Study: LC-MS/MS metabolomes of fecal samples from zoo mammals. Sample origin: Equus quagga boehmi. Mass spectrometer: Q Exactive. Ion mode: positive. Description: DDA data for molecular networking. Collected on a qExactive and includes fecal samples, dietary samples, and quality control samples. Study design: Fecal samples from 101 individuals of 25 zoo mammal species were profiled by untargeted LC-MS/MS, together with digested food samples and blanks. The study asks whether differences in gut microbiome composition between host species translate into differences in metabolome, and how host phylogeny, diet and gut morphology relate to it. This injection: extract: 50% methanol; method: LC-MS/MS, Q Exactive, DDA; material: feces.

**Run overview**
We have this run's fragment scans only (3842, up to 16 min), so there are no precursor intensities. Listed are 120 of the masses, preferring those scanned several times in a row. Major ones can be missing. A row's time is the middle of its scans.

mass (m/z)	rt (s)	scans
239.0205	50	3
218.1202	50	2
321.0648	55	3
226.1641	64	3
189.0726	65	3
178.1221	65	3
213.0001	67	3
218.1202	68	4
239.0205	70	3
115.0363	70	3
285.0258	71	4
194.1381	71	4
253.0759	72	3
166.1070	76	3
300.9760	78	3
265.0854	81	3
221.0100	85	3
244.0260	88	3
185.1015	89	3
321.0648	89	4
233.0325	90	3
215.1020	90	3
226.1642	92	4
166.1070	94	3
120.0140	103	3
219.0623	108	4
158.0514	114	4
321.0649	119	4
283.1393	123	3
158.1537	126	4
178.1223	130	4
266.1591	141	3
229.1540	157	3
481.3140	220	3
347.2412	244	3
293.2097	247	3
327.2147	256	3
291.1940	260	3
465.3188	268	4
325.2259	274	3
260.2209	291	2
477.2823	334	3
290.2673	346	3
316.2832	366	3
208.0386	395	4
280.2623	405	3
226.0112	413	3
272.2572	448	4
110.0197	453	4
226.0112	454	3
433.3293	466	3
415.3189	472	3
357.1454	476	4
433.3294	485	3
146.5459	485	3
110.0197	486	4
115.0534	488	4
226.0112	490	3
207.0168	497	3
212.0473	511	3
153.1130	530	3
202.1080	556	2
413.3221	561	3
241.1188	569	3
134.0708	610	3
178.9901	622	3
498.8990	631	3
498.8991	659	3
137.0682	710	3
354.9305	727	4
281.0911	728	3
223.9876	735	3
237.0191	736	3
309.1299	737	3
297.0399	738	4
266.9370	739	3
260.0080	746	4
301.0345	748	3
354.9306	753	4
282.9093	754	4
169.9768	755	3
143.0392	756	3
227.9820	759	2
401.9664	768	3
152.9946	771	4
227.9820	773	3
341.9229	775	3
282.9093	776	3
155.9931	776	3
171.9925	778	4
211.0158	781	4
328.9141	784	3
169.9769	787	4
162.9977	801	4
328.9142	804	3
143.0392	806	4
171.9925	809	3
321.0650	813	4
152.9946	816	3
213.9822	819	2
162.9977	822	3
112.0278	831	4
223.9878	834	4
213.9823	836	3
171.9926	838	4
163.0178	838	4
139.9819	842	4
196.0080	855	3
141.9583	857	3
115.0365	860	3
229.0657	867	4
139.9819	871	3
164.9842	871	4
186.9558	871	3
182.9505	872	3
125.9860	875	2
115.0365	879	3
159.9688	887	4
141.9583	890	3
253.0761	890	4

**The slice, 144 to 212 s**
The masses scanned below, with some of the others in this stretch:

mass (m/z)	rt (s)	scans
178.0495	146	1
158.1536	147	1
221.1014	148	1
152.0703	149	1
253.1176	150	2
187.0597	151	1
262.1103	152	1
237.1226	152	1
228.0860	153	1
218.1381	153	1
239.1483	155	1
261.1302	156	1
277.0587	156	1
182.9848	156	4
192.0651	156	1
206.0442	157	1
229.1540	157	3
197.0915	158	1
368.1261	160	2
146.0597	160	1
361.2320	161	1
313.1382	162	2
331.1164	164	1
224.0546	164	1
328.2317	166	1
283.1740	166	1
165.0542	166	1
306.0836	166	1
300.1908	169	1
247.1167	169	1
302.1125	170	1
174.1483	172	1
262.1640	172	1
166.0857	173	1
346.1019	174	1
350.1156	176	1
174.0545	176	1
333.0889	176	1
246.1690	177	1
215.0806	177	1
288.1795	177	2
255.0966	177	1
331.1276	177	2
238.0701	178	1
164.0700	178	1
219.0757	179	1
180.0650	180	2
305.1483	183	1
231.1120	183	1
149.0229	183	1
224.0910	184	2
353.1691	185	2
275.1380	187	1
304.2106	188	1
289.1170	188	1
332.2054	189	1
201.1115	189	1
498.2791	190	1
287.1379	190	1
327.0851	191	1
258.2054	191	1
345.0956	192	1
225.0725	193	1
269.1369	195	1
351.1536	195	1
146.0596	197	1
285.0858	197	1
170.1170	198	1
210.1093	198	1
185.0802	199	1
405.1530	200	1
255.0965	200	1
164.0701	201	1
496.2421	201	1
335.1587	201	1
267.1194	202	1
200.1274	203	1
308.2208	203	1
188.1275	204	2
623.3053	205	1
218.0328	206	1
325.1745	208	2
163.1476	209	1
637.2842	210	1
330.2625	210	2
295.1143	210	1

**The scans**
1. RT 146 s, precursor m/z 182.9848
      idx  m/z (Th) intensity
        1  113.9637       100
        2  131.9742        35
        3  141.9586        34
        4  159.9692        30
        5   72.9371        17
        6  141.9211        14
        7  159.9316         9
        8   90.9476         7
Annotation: Likely inorganic or metal-containing ion.

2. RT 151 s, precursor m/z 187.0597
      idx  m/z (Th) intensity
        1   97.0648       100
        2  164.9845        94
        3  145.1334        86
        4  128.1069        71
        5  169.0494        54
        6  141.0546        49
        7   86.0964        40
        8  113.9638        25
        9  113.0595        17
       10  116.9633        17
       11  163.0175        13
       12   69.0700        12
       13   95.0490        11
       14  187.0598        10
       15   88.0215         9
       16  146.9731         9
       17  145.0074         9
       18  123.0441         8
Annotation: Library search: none. No formula scored well. Losses from the precursor: H2O to 169.0494, CH2O2 to 141.0546, C2H2O3 to 113.0595. Low-mass fragments fit 141.0546 C7H9O3+, 123.0441 C7H7O2+, 113.0595 C6H9O2+, 97.0648 C6H9O+, 95.0490 C6H7O+, 69.0700 C5H9+.

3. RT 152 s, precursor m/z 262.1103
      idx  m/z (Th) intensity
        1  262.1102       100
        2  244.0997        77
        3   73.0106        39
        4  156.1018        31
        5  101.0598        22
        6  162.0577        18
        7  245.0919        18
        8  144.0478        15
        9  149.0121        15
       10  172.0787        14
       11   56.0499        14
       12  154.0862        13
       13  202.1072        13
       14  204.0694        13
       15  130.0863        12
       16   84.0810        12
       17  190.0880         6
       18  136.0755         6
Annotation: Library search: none. Tentative formulas, best first: C11H20NO4S+ 0.73. Top candidate: [M+H]+ of C11H19NO4S. Assuming C11H20NO4S+: assigned product ions: 244.0997 C11H18NO3S+, 204.0694 C8H14NO3S+, 202.1072 C9H16NO4+, 172.0787 C8H14NOS+, 162.0577 C6H12NO2S+, 156.1018 C8H14NO2+, 154.0862 C8H12NO2+, 144.0478 C6H10NOS+, 136.0755 C8H10NO+, 130.0863 C6H12NO2+, 101.0598 C5H9O2+, 84.0810 C5H10N+, 73.0106 C3H5S+, 56.0499 C3H6N+. Losses from the precursor: H2O to 244.0997.

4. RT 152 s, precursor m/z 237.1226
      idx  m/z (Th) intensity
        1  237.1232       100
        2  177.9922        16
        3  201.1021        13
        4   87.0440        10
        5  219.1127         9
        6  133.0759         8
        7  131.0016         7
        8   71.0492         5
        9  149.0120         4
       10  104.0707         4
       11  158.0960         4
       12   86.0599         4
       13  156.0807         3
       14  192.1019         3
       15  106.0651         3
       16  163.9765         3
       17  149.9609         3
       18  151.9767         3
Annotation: C12H17N2O3+; most likely C12H16N2O3 as [M+H]+. No structure assigned. A better scan would help confirm this.
Peaks: 71.0492 C4H7O+ loss of C8H10N2O2 | 86.0599 C4H8NO+ loss of C8H9NO2 | 87.0440 C4H7O2+ loss of C8H10N2O | 104.0707 C4H10NO2+ loss of C8H7NO | 106.0651 C7H8N+ loss of C5H9NO3 | 133.0759 C8H9N2+ loss of C4H8O3 | 156.0807 C11H10N+ | 158.0960 C11H12N+ loss of CH5NO3 | 192.1019 C11H14NO2+ loss of CH3NO | 201.1021 C12H13N2O+ loss of 2 H2O | 219.1127 C12H15N2O2+ loss of H2O | 237.1232 C12H17N2O3+ (precursor)
Candidates for C12H16N2O3 [M+H]+, with the chance of each: Ala-phe, CC(N)C(=O)NC(Cc1ccccc1)C(=O)O: 0.28 | beta-Ala-Phe, NCCC(=O)NC(Cc1ccccc1)C(=O)O: 0.17 | other: 0.55

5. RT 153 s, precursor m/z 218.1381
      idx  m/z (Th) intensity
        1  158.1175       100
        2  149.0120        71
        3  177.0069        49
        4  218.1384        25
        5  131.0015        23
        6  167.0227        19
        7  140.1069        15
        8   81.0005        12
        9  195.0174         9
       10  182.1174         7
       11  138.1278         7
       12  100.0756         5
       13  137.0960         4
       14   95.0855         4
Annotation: Best ion formula, uncertain: C10H20NO4+. Much of the strong signal is not assigned to this ion.

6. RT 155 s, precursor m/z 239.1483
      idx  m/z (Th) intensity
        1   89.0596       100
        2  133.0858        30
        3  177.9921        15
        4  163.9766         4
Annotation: Tentatively pentaethylene glycol, OCCOCCOCCOCCOCCO or a related isomer (C10H22O6, [M+H]+). A better scan would help confirm this.
Peaks: 89.0596 C4H9O2+ loss of C6H14O4 | 133.0858 C6H13O3+ loss of C4H10O3
Candidates for C10H22O6 [M+H]+, with the chance of each: pentaethylene glycol, OCCOCCOCCOCCOCCO: 0.35 | other: 0.65

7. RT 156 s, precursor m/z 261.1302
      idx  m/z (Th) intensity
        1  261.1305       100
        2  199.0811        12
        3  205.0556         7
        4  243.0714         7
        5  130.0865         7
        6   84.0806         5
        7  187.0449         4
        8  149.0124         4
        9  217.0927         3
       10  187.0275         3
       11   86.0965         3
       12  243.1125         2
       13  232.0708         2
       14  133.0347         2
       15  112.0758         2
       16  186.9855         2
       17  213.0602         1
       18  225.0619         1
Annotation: Elutes with scan 6, and the two masses fit one molecule, C10H22O6, as [M+H]+ there and [M+Na]+ here. Going by this scan only: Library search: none. No formula scored well. Low-mass fragments fit 84.0806 C5H10N+.

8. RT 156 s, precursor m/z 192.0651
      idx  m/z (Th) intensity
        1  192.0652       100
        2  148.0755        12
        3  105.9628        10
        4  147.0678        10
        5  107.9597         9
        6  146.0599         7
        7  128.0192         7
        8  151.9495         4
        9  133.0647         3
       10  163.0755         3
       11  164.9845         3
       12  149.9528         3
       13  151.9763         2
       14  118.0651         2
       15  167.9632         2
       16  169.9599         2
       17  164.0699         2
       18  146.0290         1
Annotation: Best ion formula, uncertain: C10H10NO3+. May be an in-source fragment.

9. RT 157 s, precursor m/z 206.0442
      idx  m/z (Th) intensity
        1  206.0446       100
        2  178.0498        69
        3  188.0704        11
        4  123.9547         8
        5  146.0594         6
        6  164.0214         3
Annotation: Likely xanthurenic acid, O=C(O)c1cc(O)c2cccc(O)c2n1 (C10H7NO4, [M+H]+). Likely class: Quinolines and derivatives.
Peaks: 178.0498 C9H8NO3+ loss of CO | 206.0446 C10H8NO4+ (precursor)
Candidates for C10H7NO4 [M+H]+, with the chance of each: xanthurenic acid, O=C(O)c1cc(O)c2cccc(O)c2n1: 0.72 | other: 0.28

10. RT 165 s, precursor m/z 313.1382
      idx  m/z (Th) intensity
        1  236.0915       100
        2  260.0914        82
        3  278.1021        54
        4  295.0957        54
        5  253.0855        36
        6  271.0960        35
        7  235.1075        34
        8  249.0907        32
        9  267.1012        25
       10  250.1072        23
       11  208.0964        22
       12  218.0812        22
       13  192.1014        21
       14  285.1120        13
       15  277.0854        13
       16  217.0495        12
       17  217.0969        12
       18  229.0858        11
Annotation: Best ion formula, uncertain: C14H21N2O6+.
Peaks: 192.1014 C11H14NO2+ loss of C3H7NO4 | 208.0964 C11H14NO3+ loss of C3H7NO3 | 217.0495 C12H9O4+ | 217.0969 C12H13N2O2+ | 218.0812 C12H12NO3+ | 235.1075 C12H15N2O3+ loss of C2H6O3 | 236.0915 C12H14NO4+ loss of C2H7NO2 | 250.1072 C13H16NO4+ loss of CH5NO2 | 260.0914 C14H14NO4+ loss of 2 H2O + NH3 | 278.1021 C14H16NO5+ loss of H2O + NH3

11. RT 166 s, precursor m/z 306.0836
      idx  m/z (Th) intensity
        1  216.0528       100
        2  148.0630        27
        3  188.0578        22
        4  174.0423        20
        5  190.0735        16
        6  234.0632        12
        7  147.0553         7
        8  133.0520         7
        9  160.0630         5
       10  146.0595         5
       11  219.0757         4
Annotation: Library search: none. Tentative formulas, best first: C10H17N3O6P+ 0.51; C11H17ClN3O5+ 0.10. Top candidate: [M+H]+ of C10H16N3O6P. Assuming C10H17N3O6P+: assigned ions: 234.0632 C7H13N3O4P+, 216.0528 C7H11N3O3P+, 147.0553 C8H7N2O+, 146.0595 C9H8NO+. Losses from the precursor: C5H8O4 to 174.0423.

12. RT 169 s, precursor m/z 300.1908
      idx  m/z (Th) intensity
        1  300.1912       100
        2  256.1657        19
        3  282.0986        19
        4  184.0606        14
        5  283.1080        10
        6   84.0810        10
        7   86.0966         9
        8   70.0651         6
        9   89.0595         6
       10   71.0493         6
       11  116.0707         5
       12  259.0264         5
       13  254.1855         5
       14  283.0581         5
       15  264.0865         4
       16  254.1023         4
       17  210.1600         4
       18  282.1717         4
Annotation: Best ion formula, uncertain: C14H26N3O4+.
Peaks: 70.0651 C4H8N+ | 71.0493 C4H7O+ | 84.0810 C5H10N+ | 86.0966 C5H12N+ | 116.0707 C5H10NO2+ loss of C9H16N2O2 | 184.0606 C8H10NO4+ loss of C6H16N2 | 210.1600 C11H20N3O+ loss of C3H6O3 | 254.1855 C13H24N3O2+ loss of CH2O2 | 256.1657 C12H22N3O3+ loss of C2H4O | 300.1912 C14H26N3O4+ (precursor)
Candidates for C14H25N3O4 [M+H]+, with the chance of each: Leu-Ala-Pro, CC(C)CC(N)C(=O)NC(C)C(=O)N1CCCC1C(=O)O: 0.14 | Ala-Ile-Pro, CCC(C)C(NC(=O)C(C)N)C(=O)N1CCCC1C(=O)O: 0.04 | Ala-Leu-Pro, CC(C)CC(NC(=O)C(C)N)C(=O)N1CCCC1C(=O)O: 0.03 | other: 0.79

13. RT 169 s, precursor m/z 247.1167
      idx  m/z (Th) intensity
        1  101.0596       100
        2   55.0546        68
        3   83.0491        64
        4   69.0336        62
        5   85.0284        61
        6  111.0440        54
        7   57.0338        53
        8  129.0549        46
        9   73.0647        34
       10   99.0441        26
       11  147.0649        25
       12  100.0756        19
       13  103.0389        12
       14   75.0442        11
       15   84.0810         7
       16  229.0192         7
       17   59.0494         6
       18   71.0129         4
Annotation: Best ion formula, uncertain: C11H19O6+.
Peaks: 55.0546 C4H7+ loss of C7H12O6 | 57.0338 C3H5O+ loss of C8H14O5 | 59.0494 C3H7O+ loss of C8H12O5 | 69.0336 C4H5O+ loss of C7H14O5 | 71.0129 C3H3O2+ loss of C8H16O4 | 73.0647 C4H9O+ loss of C7H10O5 | 75.0442 C3H7O2+ loss of C8H12O4 | 83.0491 C5H7O+ loss of C6H12O5 | 85.0284 C4H5O2+ loss of C7H14O4 | 99.0441 C5H7O2+ loss of C6H12O4 | 101.0596 C5H9O2+ loss of C6H10O4 | 103.0389 C4H7O3+ loss of C7H12O3 | 111.0440 C6H7O2+ loss of C5H12O4 | 129.0549 C6H9O3+ loss of C5H10O3 | 147.0649 C6H11O4+ loss of C5H8O2

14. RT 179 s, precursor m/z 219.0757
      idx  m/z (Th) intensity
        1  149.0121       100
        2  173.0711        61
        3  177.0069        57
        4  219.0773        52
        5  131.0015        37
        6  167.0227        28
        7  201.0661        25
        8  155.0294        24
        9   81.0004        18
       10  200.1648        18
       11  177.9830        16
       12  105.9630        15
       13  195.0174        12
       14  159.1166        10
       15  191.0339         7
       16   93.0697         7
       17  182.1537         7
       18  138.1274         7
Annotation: Best ion formula, uncertain: C11H11N2O3+. The call may need more than this one scan.

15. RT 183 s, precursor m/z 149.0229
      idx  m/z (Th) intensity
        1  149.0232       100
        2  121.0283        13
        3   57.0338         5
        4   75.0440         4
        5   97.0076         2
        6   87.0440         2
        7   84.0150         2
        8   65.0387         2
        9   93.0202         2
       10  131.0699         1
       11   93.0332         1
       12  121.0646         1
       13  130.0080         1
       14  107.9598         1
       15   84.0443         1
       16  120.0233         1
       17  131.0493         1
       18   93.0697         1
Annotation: Best ion formula, uncertain: C8H5O3+.

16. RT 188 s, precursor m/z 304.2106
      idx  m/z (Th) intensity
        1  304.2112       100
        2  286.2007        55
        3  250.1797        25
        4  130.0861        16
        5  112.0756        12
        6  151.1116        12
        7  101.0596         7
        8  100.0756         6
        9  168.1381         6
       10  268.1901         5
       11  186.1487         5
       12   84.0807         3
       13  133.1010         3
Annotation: C15H30NO5+; most likely C15H29NO5 as [M+H]+. No structure assigned.
Peaks: 84.0807 C5H10N+ | 100.0756 C5H10NO+ | 101.0596 C5H9O2+ | 112.0756 C6H10NO+ loss of C9H20O4 | 130.0861 C6H12NO2+ loss of C9H18O3 | 133.1010 C10H13+ | 151.1116 C10H15O+ | 168.1381 C10H18NO+ loss of C5H12O4 | 186.1487 C10H20NO2+ loss of C5H10O3 | 250.1797 C15H24NO2+ loss of 3 H2O | 268.1901 C15H26NO3+ loss of 2 H2O | 286.2007 C15H28NO4+ loss of H2O | 304.2112 C15H30NO5+ (precursor)

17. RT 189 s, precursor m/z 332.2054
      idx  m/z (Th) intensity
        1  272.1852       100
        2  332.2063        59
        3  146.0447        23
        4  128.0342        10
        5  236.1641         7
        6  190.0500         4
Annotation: C16H30NO6+; most likely C16H29NO6 as [M+H]+. No structure assigned.
Peaks: 128.0342 C5H6NO3+ | 146.0447 C5H8NO4+ loss of C11H22O2 | 236.1641 C14H22NO2+ | 272.1852 C14H26NO4+ loss of C2H4O2 | 332.2063 C16H30NO6+ (precursor)

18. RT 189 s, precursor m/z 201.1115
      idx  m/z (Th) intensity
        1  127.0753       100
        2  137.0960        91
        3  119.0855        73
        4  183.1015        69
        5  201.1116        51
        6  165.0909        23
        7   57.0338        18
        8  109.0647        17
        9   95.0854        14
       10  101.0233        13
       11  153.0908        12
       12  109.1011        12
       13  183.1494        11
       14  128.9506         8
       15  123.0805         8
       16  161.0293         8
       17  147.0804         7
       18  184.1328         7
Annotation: Composition C10H17O4+; not identified further.
Peaks: 57.0338 C3H5O+ loss of C7H12O3 | 95.0854 C7H11+ loss of C3H6O4 | 101.0233 C4H5O3+ loss of C6H12O | 109.0647 C7H9O+ loss of C3H8O3 | 109.1011 C8H13+ loss of C2H4O4 | 119.0855 C9H11+ | 123.0805 C8H11O+ loss of C2H6O3 | 127.0753 C7H11O2+ loss of C3H6O2 | 137.0960 C9H13O+ loss of CH2O2 + H2O | 147.0804 C10H11O+ loss of 3 H2O | 153.0908 C9H13O2+ loss of CH4O2 | 165.0909 C10H13O2+ loss of 2 H2O | 183.1015 C10H15O3+ loss of H2O | 201.1116 C10H17O4+ (precursor)

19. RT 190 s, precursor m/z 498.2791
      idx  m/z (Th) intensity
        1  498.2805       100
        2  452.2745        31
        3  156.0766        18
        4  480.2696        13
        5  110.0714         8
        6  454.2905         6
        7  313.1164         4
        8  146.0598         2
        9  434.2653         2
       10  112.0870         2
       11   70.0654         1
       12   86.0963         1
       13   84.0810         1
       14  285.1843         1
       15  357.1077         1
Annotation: Best ion formula, uncertain: C24H40N3O8+.
Peaks: 70.0654 C4H8N+ | 84.0810 C5H10N+ | 86.0963 C5H12N+ | 110.0714 C5H8N3+ | 112.0870 C5H10N3+ | 146.0598 C9H8NO+ | 156.0766 C6H10N3O2+ | 285.1843 C19H25O2+ | 313.1164 C14H19NO7+• | 434.2653 C23H36N3O5+ loss of CH2O2 + H2O | 452.2745 C23H38N3O6+ loss of CH2O2 | 454.2905 C23H40N3O6+ loss of CO2 | 480.2696 C24H38N3O7+ loss of H2O | 498.2805 C24H40N3O8+ (precursor)

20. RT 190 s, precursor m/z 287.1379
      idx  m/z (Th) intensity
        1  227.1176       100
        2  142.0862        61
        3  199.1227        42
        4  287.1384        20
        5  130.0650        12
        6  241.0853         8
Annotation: C16H19N2O3+; most likely C16H18N2O3 as [M+H]+. No structure assigned.
Peaks: 130.0650 C9H8N+ loss of C7H11NO3 | 142.0862 C7H12NO2+ loss of C9H7NO | 199.1227 C13H15N2+ loss of C3H4O3 | 227.1176 C14H15N2O+ loss of C2H4O2 | 241.0853 C15H13O3+ loss of CH6N2 | 287.1384 C16H19N2O3+ (precursor)

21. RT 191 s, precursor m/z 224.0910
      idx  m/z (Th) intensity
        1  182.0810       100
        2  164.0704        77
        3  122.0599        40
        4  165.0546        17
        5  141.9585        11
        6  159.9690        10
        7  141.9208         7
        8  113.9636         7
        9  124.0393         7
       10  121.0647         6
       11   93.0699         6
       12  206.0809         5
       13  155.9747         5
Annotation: C11H14NO4+; most likely C11H13NO4 as [M+H]+. No structure assigned. Likely class: Phenylpropanoic acids.
Peaks: 93.0699 C7H9+ loss of C4H5NO4 | 121.0647 C8H9O+ loss of C3H5NO3 | 122.0599 C7H8NO+ loss of C4H6O3 | 124.0393 C6H6NO2+ loss of C5H8O2 | 164.0704 C9H10NO2+ loss of C2H4O2 | 165.0546 C9H9O3+ loss of C2H5NO | 182.0810 C9H12NO3+ loss of C2H2O | 206.0809 C11H12NO3+ loss of H2O
Candidates for C11H13NO4 [M+H]+, with the chance of each: 3-(3-acetamido-4-hydroxyphenyl)propanoic acid, CC(=O)Nc1cc(CCC(=O)O)ccc1O: 0.25 | other: 0.75

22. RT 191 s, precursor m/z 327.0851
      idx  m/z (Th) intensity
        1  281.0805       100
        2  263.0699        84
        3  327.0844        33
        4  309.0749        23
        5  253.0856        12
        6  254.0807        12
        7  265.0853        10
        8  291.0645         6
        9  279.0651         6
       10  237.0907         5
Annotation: C18H15O6+; most likely C18H14O6 as [M+H]+. No structure assigned.
Peaks: 237.0907 C16H13O2+ loss of C2H2O4 | 253.0856 C16H13O3+ loss of C2H2O3 | 263.0699 C17H11O3+ loss of CH2O2 + H2O | 265.0853 C17H13O3+ loss of CH2O3 | 279.0651 C17H11O4+ loss of CH4O2 | 281.0805 C17H13O4+ loss of CH2O2 | 291.0645 C18H11O4+ loss of 2 H2O | 309.0749 C18H13O5+ loss of H2O | 327.0844 C18H15O6+ (precursor)

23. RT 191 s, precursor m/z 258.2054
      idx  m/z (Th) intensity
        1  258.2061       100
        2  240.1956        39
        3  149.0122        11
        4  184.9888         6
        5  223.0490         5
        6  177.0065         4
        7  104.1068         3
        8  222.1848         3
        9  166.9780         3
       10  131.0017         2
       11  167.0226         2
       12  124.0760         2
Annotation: Best ion formula, uncertain: C14H28NO3+.
Peaks: 104.1068 C5H14NO+ loss of C9H14O2 | 124.0760 C7H10NO+ | 222.1848 C14H24NO+ loss of 2 H2O | 240.1956 C14H26NO2+ loss of H2O | 258.2061 C14H28NO3+ (precursor)

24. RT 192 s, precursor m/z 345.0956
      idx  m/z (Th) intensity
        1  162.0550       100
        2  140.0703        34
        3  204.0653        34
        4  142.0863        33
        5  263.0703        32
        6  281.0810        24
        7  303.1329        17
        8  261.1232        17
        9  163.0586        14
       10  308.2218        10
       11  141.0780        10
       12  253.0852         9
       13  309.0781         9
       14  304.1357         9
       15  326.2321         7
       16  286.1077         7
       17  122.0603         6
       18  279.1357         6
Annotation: Composition C18H17O7+; not identified further. A better scan would help confirm this. Much of the strong signal is not assigned to this ion.

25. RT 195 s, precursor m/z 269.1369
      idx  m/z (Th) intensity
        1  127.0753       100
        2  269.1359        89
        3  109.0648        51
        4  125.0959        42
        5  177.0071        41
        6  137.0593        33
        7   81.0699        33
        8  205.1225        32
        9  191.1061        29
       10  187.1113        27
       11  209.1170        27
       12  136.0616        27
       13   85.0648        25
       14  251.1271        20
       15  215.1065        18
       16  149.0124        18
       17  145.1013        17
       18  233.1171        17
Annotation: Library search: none. No formula scored well. Losses from the precursor: H2O to 251.1271, 3 H2O to 215.1065, C2H4O2 to 209.1170, CH2O2 + H2O to 205.1225. Low-mass fragments fit 145.1013 C11H13+, 136.0616 C5H6N5+, 127.0753 C7H11O2+, 125.0959 C8H13O+, 109.0648 C7H9O+, 85.0648 C5H9O+, 81.0699 C6H9+.

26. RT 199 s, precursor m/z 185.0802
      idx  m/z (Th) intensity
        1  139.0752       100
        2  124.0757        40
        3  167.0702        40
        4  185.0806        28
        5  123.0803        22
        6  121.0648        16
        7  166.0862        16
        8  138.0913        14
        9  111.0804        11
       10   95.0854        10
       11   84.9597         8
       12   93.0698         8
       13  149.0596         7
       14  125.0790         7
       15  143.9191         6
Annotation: C9H13O4+; most likely C9H12O4 as [M+H]+. No structure assigned.
Peaks: 93.0698 C7H9+ loss of C2H4O4 | 95.0854 C7H11+ loss of C2H2O4 | 111.0804 C7H11O+ loss of C2H2O3 | 121.0648 C8H9O+ loss of CH2O2 + H2O | 123.0803 C8H11O+ loss of CH2O3 | 139.0752 C8H11O2+ loss of CH2O2 | 149.0596 C9H9O2+ loss of 2 H2O | 167.0702 C9H11O3+ loss of H2O | 185.0806 C9H13O4+ (precursor)

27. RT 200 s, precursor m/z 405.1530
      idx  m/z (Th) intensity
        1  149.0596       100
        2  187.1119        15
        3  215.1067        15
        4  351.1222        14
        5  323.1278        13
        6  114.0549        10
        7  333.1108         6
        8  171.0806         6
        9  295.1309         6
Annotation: C21H25O8+; most likely C21H24O8 as [M+H]+. No structure assigned.
Peaks: 149.0596 C9H9O2+ | 171.0806 C12H11O+ | 187.1119 C13H15O+ | 215.1067 C14H15O2+ loss of C7H10O6 | 323.1278 C20H19O4+ | 333.1108 C21H17O4+ | 351.1222 C21H19O5+ loss of 3 H2O

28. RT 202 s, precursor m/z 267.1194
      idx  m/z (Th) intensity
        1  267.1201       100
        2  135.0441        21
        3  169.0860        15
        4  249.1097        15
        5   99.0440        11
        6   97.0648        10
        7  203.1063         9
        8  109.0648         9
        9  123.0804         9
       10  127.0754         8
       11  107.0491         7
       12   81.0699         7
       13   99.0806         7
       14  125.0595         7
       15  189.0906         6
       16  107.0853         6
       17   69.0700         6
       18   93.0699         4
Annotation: Best ion formula, uncertain: C12H20NaO5+.
Peaks: 69.0700 C5H9+ loss of C7H11NaO5 | 81.0699 C6H9+ loss of C6H11NaO5 | 93.0699 C7H9+ loss of C5H11NaO5 | 97.0648 C6H9O+ loss of C6H11NaO4 | 99.0440 C5H7O2+ loss of C7H13NaO3 | 99.0806 C6H11O+ loss of C6H9NaO4 | 107.0491 C7H7O+ | 107.0853 C8H11+ loss of C4H9NaO5 | 109.0648 C7H9O+ loss of C5H11NaO4 | 123.0804 C8H11O+ loss of C4H9NaO4 | 125.0595 C7H9O2+ loss of C5H11NaO3 | 127.0754 C7H11O2+ loss of C5H9NaO3 | 135.0441 C8H7O2+ | 169.0860 C9H13O3+ loss of C3H7NaO2 | 189.0906 C12H13O2+ | 249.1097 C12H18NaO4+ loss of H2O | 267.1201 C12H20NaO5+ (precursor)

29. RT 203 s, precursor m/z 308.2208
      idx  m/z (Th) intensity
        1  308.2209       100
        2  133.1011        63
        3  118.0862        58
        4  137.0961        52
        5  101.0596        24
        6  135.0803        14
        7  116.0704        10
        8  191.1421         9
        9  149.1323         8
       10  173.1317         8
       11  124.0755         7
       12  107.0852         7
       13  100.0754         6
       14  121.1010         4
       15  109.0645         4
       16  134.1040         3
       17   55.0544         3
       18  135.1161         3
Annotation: C18H30NO3+; most likely C18H29NO3 as [M+H]+. No structure assigned.
Peaks: 55.0544 C4H7+ | 100.0754 C5H10NO+ | 101.0596 C5H9O2+ | 107.0852 C8H11+ | 109.0645 C7H9O+ loss of C11H21NO2 | 116.0704 C5H10NO2+ loss of C13H20O | 118.0862 C5H12NO2+ loss of C13H18O | 121.1010 C9H13+ loss of C9H17NO3 | 124.0755 C7H10NO+ loss of C11H20O2 | 133.1011 C10H13+ loss of C8H17NO3 | 135.0803 C9H11O+ loss of C9H19NO2 | 135.1161 C10H15+ loss of C8H15NO3 | 137.0961 C9H13O+ loss of C9H17NO2 | 149.1323 C11H17+ loss of C7H13NO3 | 173.1317 C13H17+ loss of C5H13NO3 | 191.1421 C13H19O+ loss of C5H11NO2 | 308.2209 C18H30NO3+ (precursor)

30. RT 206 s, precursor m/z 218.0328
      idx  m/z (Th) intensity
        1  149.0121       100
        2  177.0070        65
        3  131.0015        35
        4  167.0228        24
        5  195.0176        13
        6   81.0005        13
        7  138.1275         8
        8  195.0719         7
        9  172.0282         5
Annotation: Likely metal adduct ion.

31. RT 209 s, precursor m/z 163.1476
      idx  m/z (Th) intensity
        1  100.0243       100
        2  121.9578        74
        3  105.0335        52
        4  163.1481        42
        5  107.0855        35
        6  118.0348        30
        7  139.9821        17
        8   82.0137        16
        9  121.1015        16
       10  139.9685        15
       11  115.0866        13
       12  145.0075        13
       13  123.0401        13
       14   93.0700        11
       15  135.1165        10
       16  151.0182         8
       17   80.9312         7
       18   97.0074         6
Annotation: Composition C12H19+; not identified further. A better scan would help confirm this. Much of the strong signal is not assigned to this ion.

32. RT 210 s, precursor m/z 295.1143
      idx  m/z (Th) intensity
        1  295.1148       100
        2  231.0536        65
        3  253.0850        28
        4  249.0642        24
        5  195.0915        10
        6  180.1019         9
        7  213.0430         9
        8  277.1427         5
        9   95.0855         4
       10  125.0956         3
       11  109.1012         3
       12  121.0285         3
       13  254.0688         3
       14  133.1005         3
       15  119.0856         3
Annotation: Best ion formula, uncertain: C13H20NaO6+. This ion alone may not settle the call.

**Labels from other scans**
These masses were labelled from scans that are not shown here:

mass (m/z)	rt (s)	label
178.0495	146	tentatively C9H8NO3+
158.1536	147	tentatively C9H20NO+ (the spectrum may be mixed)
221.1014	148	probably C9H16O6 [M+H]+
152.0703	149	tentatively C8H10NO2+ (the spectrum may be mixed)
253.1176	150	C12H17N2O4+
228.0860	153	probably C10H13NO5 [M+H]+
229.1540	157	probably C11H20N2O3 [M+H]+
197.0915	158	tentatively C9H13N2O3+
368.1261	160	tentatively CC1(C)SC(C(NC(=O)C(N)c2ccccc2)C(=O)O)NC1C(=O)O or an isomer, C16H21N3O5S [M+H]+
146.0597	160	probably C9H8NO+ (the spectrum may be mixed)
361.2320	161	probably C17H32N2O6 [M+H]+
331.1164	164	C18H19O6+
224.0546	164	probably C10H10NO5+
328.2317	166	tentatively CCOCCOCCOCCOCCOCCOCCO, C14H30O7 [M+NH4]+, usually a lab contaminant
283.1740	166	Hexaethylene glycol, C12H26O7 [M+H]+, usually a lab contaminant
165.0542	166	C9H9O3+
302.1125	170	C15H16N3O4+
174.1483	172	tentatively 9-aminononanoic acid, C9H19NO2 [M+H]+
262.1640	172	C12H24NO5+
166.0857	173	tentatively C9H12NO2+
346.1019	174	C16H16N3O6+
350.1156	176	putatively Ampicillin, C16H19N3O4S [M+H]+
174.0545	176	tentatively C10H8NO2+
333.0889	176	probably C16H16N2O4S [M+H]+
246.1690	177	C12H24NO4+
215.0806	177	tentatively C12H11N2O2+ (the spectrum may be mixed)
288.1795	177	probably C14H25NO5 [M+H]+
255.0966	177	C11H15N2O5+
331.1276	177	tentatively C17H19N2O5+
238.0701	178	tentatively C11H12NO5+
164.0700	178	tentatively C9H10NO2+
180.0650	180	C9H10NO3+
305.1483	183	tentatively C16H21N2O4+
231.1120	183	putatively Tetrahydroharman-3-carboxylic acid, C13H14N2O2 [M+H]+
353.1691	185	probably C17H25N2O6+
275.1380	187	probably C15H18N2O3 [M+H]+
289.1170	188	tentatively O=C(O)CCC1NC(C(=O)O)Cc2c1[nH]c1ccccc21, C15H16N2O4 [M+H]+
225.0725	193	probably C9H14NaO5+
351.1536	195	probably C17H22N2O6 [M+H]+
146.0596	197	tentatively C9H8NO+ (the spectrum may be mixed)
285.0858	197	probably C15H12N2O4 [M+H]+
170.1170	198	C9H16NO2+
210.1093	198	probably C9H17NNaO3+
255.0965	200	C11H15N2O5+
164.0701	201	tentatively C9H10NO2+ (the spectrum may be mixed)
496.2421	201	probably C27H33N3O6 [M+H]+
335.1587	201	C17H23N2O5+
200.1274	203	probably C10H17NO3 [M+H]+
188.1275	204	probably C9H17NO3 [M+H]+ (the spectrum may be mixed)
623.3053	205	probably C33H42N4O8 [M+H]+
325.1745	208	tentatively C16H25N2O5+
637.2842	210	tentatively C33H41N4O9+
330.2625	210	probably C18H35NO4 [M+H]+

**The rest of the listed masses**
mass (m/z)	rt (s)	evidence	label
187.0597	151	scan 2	not assigned
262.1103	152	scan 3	not assigned
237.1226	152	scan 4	probably C12H16N2O3 [M+H]+
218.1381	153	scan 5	tentatively C10H20NO4+ (the spectrum may be mixed)
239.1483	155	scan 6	tentatively pentaethylene glycol or an isomer, C10H22O6 [M+H]+, usually a lab contaminant
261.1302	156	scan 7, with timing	probably [M+Na]+ of the molecule that gives 239.1483 (tentatively pentaethylene glycol or an isomer), usually a lab contaminant
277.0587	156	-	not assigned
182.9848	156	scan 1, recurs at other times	probably an inorganic or metal-containing ion (perhaps background, or a peak's tail)
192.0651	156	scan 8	tentatively C10H10NO3+
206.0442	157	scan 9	likely xanthurenic acid, C10H7NO4 [M+H]+
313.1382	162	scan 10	tentatively C14H21N2O6+
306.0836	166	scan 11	not assigned
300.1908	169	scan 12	tentatively C14H26N3O4+
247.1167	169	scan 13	tentatively C11H19O6+
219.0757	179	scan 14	tentatively C11H11N2O3+
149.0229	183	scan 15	tentatively C8H5O3+
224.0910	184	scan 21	probably C11H13NO4 [M+H]+
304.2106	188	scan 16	probably C15H29NO5 [M+H]+
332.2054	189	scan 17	probably C16H29NO6 [M+H]+
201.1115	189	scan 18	C10H17O4+
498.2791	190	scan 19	tentatively C24H40N3O8+
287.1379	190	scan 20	probably C16H18N2O3 [M+H]+
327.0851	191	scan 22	probably C18H14O6 [M+H]+
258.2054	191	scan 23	tentatively C14H28NO3+
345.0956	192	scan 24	probably C18H17O7+ (the spectrum may be mixed)
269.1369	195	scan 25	not assigned
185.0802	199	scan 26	probably C9H12O4 [M+H]+
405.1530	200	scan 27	probably C21H24O8 [M+H]+
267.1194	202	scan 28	tentatively C12H20NaO5+
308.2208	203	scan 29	probably C18H29NO3 [M+H]+
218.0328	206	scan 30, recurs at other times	probably a metal adduct ion (perhaps background, or a peak's tail)
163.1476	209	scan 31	probably C12H19+ (the spectrum may be mixed)
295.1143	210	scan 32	tentatively C13H20NaO6+

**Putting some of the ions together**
- At 155 s, 2 masses probably come from one molecule, tentatively pentaethylene glycol or an isomer (C10H22O6), usually a lab contaminant: 239.1483 [M+H]+ and 261.1302 [M+Na]+.